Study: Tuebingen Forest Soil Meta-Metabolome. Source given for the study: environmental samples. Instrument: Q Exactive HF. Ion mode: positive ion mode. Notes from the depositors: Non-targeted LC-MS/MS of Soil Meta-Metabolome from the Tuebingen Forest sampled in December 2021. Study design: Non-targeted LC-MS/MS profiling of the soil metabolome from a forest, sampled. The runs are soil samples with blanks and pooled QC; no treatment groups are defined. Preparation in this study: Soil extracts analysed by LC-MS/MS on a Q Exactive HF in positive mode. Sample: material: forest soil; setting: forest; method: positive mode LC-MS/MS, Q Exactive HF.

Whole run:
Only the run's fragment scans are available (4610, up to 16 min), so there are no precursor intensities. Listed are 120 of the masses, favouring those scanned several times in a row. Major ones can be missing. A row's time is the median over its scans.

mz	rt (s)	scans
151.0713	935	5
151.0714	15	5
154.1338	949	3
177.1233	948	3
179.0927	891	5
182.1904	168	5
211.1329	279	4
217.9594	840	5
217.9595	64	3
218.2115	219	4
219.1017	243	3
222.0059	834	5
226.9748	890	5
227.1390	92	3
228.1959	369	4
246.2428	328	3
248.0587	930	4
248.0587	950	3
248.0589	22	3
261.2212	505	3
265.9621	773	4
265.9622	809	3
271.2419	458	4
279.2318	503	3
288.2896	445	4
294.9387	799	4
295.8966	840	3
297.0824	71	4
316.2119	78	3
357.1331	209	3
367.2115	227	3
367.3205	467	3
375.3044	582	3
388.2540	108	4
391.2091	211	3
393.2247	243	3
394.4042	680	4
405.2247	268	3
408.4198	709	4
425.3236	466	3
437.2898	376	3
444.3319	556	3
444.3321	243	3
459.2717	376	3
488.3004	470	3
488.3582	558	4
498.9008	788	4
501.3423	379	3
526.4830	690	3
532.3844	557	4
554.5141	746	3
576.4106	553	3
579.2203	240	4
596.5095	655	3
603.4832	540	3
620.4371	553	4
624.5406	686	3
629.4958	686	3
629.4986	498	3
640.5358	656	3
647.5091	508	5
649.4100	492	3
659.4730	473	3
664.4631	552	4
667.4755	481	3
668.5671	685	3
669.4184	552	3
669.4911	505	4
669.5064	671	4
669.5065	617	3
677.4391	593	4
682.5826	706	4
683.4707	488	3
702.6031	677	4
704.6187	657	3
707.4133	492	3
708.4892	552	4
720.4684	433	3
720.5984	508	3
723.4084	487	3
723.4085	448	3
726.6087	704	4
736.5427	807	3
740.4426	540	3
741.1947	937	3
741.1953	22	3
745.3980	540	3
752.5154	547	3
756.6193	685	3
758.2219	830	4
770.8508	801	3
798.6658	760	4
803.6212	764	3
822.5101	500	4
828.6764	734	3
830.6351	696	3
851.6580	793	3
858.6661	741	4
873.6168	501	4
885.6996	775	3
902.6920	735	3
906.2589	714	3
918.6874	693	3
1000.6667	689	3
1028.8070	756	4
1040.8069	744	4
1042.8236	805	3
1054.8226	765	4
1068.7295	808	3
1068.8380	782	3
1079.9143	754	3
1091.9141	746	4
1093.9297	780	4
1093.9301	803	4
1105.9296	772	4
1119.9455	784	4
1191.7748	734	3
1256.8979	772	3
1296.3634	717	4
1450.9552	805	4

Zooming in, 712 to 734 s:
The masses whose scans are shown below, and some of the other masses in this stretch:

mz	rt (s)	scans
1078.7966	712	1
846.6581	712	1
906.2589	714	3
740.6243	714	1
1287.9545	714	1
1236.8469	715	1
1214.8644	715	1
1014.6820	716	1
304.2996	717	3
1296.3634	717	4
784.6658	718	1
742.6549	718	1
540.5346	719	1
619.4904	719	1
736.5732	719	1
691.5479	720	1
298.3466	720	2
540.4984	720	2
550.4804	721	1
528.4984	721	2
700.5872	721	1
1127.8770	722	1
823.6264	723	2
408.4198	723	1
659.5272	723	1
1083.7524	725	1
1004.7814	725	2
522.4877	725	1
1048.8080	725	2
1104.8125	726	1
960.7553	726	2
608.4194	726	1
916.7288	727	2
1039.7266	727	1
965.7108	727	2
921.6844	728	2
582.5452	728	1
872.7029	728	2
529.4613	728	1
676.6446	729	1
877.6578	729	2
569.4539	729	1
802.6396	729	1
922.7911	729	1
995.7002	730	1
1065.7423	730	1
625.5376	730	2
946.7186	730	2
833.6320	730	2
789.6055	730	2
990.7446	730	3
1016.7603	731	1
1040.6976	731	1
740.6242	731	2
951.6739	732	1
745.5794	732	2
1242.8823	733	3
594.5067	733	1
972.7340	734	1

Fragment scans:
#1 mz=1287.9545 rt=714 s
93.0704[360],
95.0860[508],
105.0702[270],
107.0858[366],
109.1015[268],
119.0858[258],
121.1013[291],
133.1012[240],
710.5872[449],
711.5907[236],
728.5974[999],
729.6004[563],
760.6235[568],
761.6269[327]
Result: By mass alone: 119.0858 C9H11+, 109.1015 C8H13+, 107.0858 C8H11+, 105.0702 C8H9+, 95.0860 C7H11+, 93.0704 C7H9+.

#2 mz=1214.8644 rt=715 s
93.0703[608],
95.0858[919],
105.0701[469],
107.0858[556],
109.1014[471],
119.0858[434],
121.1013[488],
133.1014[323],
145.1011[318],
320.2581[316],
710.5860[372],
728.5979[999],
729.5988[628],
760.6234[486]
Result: By mass alone: 119.0858 C9H11+, 109.1014 C8H13+, 107.0858 C8H11+, 105.0701 C8H9+, 95.0858 C7H11+, 93.0703 C7H9+.

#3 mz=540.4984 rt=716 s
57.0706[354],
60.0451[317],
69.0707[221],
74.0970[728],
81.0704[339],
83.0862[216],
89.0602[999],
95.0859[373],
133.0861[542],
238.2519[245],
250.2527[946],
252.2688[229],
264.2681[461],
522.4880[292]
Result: Ion formula C33H66NO4+; adduct and structure open.
Peak assignments:
522.4880 C33H64NO3+ (loss of H2O)
264.2681 C18H34N+
252.2688 C17H34N+
250.2527 C17H32N+
95.0859 C7H11+
83.0862 C6H11+
81.0704 C6H9+
74.0970 C4H12N+
69.0707 C5H9+
60.0451 C2H6NO+
57.0706 C4H9+

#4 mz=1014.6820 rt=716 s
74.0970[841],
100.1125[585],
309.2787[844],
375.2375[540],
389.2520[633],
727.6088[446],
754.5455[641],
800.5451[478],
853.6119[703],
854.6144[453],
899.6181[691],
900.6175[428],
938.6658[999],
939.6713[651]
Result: By mass alone: 100.1125 C6H14N+.

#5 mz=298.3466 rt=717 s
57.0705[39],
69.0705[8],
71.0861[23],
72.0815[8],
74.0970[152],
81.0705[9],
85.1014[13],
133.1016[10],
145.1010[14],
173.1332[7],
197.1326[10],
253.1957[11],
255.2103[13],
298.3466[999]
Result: Ion formula C20H44N+; adduct and structure open. Class: Organonitrogen compounds.
Peak assignments:
298.3466 precursor
85.1014 C6H13+
74.0970 C4H12N+
72.0815 C4H10N+
71.0861 C5H11+
69.0705 C5H9+
57.0705 C4H9+

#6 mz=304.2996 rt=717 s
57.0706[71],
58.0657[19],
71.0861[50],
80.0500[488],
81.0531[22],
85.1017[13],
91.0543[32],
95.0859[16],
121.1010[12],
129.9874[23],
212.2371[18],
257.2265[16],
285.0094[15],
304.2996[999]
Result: Cetylpyridinium, CCCCCCCCCCCCCCCC[n+]1ccccc1 or a close isomer (C21H38N, [M]+). Class: Pyridines and derivatives.
Peak assignments:
304.2996 precursor
91.0543 C7H7+
80.0500 C5H6N+
71.0861 C5H11+
57.0706 C4H9+

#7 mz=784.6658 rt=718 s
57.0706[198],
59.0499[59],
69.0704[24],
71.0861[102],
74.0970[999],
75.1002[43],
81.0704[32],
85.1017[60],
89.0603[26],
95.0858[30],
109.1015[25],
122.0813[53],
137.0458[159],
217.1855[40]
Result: By mass alone: 137.0458 C5H5N4O+, 122.0813 C4H12NO3+, 85.1017 C6H13+.

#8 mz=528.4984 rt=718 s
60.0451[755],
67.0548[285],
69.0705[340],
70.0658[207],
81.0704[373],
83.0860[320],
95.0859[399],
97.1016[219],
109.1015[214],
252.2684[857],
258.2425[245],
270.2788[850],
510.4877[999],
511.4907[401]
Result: Ion C32H66NO4+, likely [M+H]+ of C32H65NO4; structure open. Class: Sphingolipids.
Peak assignments:
510.4877 C32H64NO3+ (loss of H2O)
270.2788 C17H36NO+
258.2425 C15H32NO2+
252.2684 C17H34N+
109.1015 C8H13+
97.1016 C7H13+
95.0859 C7H11+
83.0860 C6H11+
81.0704 C6H9+
70.0658 C4H8N+
69.0705 C5H9+
67.0548 C5H7+
60.0451 C2H6NO+

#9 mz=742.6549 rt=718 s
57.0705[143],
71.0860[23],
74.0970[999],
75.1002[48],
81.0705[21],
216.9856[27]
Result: Candidate ion formulas, none certain: C44H88NO7+, score 0.88. The first would be C44H87NO7 as [M+H]+. Under C44H88NO7+: assigned ions: 74.0970 C4H12N+, 57.0705 C4H9+.

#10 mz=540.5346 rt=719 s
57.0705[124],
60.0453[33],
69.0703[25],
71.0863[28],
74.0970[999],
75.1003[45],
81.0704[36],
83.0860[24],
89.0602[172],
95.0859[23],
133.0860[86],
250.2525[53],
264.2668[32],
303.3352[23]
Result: Ion formula C34H70NO3+; adduct and structure open.
Peak assignments:
250.2525 C17H32N+
74.0970 C4H12N+
57.0705 C4H9+

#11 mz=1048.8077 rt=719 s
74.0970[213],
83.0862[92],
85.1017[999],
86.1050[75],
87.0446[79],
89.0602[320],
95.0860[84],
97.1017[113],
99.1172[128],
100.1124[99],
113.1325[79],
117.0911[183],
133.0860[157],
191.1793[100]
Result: By mass alone: 117.0911 C6H13O2+, 113.1325 C8H17+, 100.1124 C6H14N+, 99.1172 C7H15+, 97.1017 C7H13+, 95.0860 C7H11+, 89.0602 C4H9O2+, 87.0446 C4H7O2+, 85.1017 C6H13+, 74.0970 C4H12N+.

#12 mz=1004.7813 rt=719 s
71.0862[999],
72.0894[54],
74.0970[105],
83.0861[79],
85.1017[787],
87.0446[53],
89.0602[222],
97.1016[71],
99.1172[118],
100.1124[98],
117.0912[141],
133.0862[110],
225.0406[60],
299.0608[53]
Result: By mass alone: 117.0912 C6H13O2+, 100.1124 C6H14N+, 99.1172 C7H15+, 97.1016 C7H13+, 89.0602 C4H9O2+, 87.0446 C4H7O2+, 85.1017 C6H13+, 83.0861 C6H11+.

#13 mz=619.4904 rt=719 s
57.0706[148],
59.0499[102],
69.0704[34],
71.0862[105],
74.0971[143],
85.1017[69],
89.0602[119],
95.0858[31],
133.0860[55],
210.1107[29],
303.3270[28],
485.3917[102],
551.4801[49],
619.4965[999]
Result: By mass alone: 95.0858 C7H11+, 89.0602 C4H9O2+, 85.1017 C6H13+, 69.0704 C5H9+.

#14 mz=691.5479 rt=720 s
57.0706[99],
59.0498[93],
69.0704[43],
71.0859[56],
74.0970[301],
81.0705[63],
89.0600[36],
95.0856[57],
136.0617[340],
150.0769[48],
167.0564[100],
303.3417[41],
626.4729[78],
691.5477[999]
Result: By mass alone: 167.0564 C6H7N4O2+, 136.0617 C5H6N5+, 95.0856 C7H11+, 89.0600 C4H9O2+, 71.0859 C5H11+, 69.0704 C5H9+.

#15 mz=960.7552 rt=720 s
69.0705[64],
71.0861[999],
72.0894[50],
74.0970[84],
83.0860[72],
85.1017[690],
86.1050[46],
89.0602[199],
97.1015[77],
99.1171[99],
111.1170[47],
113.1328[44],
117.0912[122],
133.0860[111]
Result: By mass alone: 117.0912 C6H13O2+, 99.1171 C7H15+, 97.1015 C7H13+, 89.0602 C4H9O2+, 85.1017 C6H13+, 83.0860 C6H11+.

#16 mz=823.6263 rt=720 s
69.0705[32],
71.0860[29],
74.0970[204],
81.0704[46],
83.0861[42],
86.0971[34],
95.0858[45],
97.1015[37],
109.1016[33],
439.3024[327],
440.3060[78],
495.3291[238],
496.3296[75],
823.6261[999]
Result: By mass alone: 109.1016 C8H13+, 97.1015 C7H13+, 95.0858 C7H11+, 83.0861 C6H11+, 81.0704 C6H9+, 74.0970 C4H12N+, 71.0860 C5H11+.

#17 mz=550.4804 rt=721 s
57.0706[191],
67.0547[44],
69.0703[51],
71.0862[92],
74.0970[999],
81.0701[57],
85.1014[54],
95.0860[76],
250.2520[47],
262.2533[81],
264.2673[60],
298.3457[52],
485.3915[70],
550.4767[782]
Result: Comes out with scan 8, and together they fit one molecule, C32H65NO4, as [M+H]+ there and [M+Na]+ here. Without that clue: By mass alone: 95.0860 C7H11+, 85.1014 C6H13+, 81.0701 C6H9+, 69.0703 C5H9+.

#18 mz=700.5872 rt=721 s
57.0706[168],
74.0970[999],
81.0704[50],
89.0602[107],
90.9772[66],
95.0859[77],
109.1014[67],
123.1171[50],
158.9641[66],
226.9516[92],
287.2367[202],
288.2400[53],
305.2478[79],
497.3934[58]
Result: By mass alone: 109.1014 C8H13+, 95.0859 C7H11+, 89.0602 C4H9O2+, 81.0704 C6H9+.

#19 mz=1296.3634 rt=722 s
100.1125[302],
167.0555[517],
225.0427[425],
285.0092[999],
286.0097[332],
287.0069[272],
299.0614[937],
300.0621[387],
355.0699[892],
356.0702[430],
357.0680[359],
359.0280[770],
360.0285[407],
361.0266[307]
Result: Likely siloxane background ion.

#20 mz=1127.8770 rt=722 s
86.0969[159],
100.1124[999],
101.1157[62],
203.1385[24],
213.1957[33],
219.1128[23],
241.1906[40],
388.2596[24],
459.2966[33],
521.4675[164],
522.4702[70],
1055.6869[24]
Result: By mass alone: 100.1124 C6H14N+, 86.0969 C5H12N+.

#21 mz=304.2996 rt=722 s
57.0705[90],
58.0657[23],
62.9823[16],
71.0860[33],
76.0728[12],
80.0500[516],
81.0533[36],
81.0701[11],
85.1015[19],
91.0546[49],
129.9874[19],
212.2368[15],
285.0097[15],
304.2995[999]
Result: Cetylpyridinium, CCCCCCCCCCCCCCCC[n+]1ccccc1 or a close isomer (C21H38N, [M]+). Class: Pyridines and derivatives.
Peak assignments:
304.2995 precursor
91.0546 C7H7+
80.0500 C5H6N+
71.0860 C5H11+
58.0657 C3H8N+
57.0705 C4H9+

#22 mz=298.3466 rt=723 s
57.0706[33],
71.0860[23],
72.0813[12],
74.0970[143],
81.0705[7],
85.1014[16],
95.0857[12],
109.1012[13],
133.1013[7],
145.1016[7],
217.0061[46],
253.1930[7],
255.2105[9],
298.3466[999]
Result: Ion formula C20H44N+; adduct and structure open. Class: Organonitrogen compounds.
Peak assignments:
298.3466 precursor
85.1014 C6H13+
74.0970 C4H12N+
72.0813 C4H10N+
71.0860 C5H11+
57.0706 C4H9+

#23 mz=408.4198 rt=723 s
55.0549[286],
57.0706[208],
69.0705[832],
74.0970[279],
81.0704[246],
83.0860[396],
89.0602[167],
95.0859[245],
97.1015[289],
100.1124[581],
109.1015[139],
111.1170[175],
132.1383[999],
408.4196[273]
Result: Ion formula probably C27H54NO+.
Peak assignments:
408.4196 precursor
132.1383 C7H18NO+
111.1170 C8H15+
109.1015 C8H13+
100.1124 C6H14N+
97.1015 C7H13+
95.0859 C7H11+
83.0860 C6H11+
81.0704 C6H9+
74.0970 C4H12N+
69.0705 C5H9+
57.0706 C4H9+
55.0549 C4H7+

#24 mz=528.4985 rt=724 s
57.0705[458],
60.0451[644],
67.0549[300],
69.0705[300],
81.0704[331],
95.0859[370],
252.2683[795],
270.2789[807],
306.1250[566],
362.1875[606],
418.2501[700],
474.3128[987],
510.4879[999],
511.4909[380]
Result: Ion C32H66NO4+, likely [M+H]+ of C32H65NO4; structure open. Class: Sphingolipids.
Peak assignments:
510.4879 C32H64NO3+ (loss of H2O)
270.2789 C17H36NO+
252.2683 C17H34N+
95.0859 C7H11+
81.0704 C6H9+
69.0705 C5H9+
67.0549 C5H7+
60.0451 C2H6NO+
57.0705 C4H9+

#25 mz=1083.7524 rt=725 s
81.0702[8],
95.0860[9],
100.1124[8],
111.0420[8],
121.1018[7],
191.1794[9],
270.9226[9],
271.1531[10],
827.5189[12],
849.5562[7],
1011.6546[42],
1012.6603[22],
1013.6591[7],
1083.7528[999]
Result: By mass alone: 100.1124 C6H14N+, 95.0860 C7H11+, 81.0702 C6H9+.

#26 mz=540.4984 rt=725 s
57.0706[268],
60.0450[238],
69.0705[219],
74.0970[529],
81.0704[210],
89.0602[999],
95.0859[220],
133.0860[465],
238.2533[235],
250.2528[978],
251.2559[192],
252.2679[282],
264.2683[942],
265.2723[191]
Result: Ion formula C33H66NO4+; adduct and structure open.
Peak assignments:
264.2683 C18H34N+
252.2679 C17H34N+
250.2528 C17H32N+
238.2533 C16H32N+
95.0859 C7H11+
81.0704 C6H9+
74.0970 C4H12N+
69.0705 C5H9+
60.0450 C2H6NO+
57.0706 C4H9+

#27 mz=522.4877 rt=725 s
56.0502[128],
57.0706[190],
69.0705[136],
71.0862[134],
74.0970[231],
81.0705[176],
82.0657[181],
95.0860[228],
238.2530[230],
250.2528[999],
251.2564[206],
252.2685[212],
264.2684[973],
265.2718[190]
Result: ceramide; Cer 33:2;O2; C33H63NO3; [M+H]+. Sum composition; the individual chains are not resolved.
Peak assignments:
264.2684 C18H34N+
252.2685 C17H34N+
250.2528 C17H32N+
238.2530 C16H32N+
95.0860 C7H11+
82.0657 C5H8N+
81.0705 C6H9+
74.0970 C4H12N+
71.0862 C5H11+
69.0705 C5H9+
57.0706 C4H9+
56.0502 C3H6N+

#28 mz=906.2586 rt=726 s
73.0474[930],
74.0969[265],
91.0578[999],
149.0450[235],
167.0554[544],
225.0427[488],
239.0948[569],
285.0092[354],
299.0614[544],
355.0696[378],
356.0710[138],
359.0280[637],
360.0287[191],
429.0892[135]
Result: Likely siloxane background ion.

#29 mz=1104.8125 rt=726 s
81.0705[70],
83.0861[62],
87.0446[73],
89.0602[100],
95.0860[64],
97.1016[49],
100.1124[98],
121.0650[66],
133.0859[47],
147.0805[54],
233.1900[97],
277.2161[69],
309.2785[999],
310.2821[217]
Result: By mass alone: 121.0650 C8H9O+, 100.1124 C6H14N+, 95.0860 C7H11+, 89.0602 C4H9O2+, 87.0446 C4H7O2+, 83.0861 C6H11+.

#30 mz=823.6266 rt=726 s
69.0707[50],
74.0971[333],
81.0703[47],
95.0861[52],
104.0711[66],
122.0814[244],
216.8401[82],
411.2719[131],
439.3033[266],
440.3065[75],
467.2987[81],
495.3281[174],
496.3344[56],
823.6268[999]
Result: By mass alone: 122.0814 C4H12NO3+, 104.0711 C4H10NO2+, 95.0861 C7H11+, 81.0703 C6H9+.

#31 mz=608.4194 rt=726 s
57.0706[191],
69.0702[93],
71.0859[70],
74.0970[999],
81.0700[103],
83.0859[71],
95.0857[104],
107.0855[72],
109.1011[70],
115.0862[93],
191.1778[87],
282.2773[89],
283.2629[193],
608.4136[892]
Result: By mass alone: 109.1011 C8H13+, 107.0855 C8H11+, 95.0857 C7H11+, 83.0859 C6H11+, 81.0700 C6H9+, 71.0859 C5H11+, 69.0702 C5H9+.

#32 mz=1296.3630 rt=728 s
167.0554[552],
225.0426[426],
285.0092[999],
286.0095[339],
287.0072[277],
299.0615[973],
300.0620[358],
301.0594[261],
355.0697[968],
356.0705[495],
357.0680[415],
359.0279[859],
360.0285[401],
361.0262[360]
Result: Likely siloxane background ion.

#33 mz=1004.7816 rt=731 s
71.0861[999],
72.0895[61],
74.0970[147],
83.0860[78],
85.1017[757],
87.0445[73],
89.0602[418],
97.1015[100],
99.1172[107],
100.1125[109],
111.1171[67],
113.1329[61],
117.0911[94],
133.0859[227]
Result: By mass alone: 117.0911 C6H13O2+, 113.1329 C8H17+, 111.1171 C8H15+, 100.1125 C6H14N+, 99.1172 C7H15+, 97.1015 C7H13+, 89.0602 C4H9O2+, 87.0445 C4H7O2+, 85.1017 C6H13+, 83.0860 C6H11+.

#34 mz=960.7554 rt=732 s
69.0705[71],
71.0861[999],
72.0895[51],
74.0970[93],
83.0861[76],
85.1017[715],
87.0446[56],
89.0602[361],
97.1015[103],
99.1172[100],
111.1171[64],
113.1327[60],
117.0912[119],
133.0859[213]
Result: By mass alone: 117.0912 C6H13O2+, 113.1327 C8H17+, 111.1171 C8H15+, 99.1172 C7H15+, 97.1015 C7H13+, 89.0602 C4H9O2+, 87.0446 C4H7O2+, 85.1017 C6H13+, 83.0861 C6H11+.

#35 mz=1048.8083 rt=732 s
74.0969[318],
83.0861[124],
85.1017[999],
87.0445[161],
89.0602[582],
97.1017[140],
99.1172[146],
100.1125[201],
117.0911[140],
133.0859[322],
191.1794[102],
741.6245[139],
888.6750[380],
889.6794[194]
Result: By mass alone: 117.0911 C6H13O2+, 100.1125 C6H14N+, 99.1172 C7H15+, 97.1017 C7H13+, 89.0602 C4H9O2+, 87.0445 C4H7O2+, 85.1017 C6H13+, 83.0861 C6H11+, 74.0969 C4H12N+.

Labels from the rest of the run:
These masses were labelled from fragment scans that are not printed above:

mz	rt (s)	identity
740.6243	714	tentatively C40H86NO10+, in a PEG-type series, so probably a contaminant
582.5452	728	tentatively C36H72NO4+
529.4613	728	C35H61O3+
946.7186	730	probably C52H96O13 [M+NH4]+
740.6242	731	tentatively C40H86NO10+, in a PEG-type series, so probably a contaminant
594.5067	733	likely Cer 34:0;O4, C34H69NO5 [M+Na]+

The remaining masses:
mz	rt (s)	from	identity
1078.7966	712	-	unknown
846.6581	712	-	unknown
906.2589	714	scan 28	probably a siloxane background ion
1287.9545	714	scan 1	unknown
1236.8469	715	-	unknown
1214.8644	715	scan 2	unknown
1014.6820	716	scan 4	unknown
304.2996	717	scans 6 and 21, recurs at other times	Cetylpyridinium or an isomer, C21H38N [M]+, usually a lab contaminant (perhaps background, or a peak's tail)
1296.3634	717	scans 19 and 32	probably a siloxane background ion
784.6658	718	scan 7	unknown
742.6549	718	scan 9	unknown
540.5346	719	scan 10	C34H70NO3+
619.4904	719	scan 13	unknown
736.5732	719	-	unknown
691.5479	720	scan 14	unknown
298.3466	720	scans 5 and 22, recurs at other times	C20H44N+ (perhaps background, or a peak's tail)
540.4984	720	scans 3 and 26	C33H66NO4+
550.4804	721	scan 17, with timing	probably [M+Na]+ of the molecule that gives 528.4984 (C32H65NO4)
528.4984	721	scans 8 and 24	probably C32H65NO4 [M+H]+
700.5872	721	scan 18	unknown
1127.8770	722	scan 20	unknown
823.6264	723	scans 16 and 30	unknown
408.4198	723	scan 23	tentatively C27H54NO+
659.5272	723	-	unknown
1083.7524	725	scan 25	unknown
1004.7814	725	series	likely an ethoxylated polymer, one of a series with steps of C2H4O
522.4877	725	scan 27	Cer 33:2;O2, C33H63NO3 [M+H]+
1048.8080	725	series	likely an ethoxylated polymer, one of a series with steps of C2H4O
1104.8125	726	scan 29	unknown
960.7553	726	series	likely an ethoxylated polymer, one of a series with steps of C2H4O
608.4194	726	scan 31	unknown
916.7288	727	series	likely an ethoxylated polymer, one of a series with steps of C2H4O
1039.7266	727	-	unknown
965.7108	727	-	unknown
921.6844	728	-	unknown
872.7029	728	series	likely an ethoxylated polymer, one of a series with steps of C2H4O
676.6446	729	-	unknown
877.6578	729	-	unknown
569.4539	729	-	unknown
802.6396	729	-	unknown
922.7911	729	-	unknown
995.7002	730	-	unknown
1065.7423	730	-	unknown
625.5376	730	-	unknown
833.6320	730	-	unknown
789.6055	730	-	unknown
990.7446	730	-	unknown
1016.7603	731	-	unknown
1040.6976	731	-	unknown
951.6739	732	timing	probably [M+Na]+ of the molecule that gives 946.7186 (C52H96O13)
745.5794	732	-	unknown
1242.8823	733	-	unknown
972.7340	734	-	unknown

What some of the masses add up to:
- At 721 s, 2 masses probably come from one molecule, C32H65NO4: 528.4984 [M+H]+ and 550.4804 [M+Na]+.
- At 730 s, 2 masses probably come from one molecule, C52H96O13: 946.7186 [M+NH4]+ and 951.6739 [M+Na]+.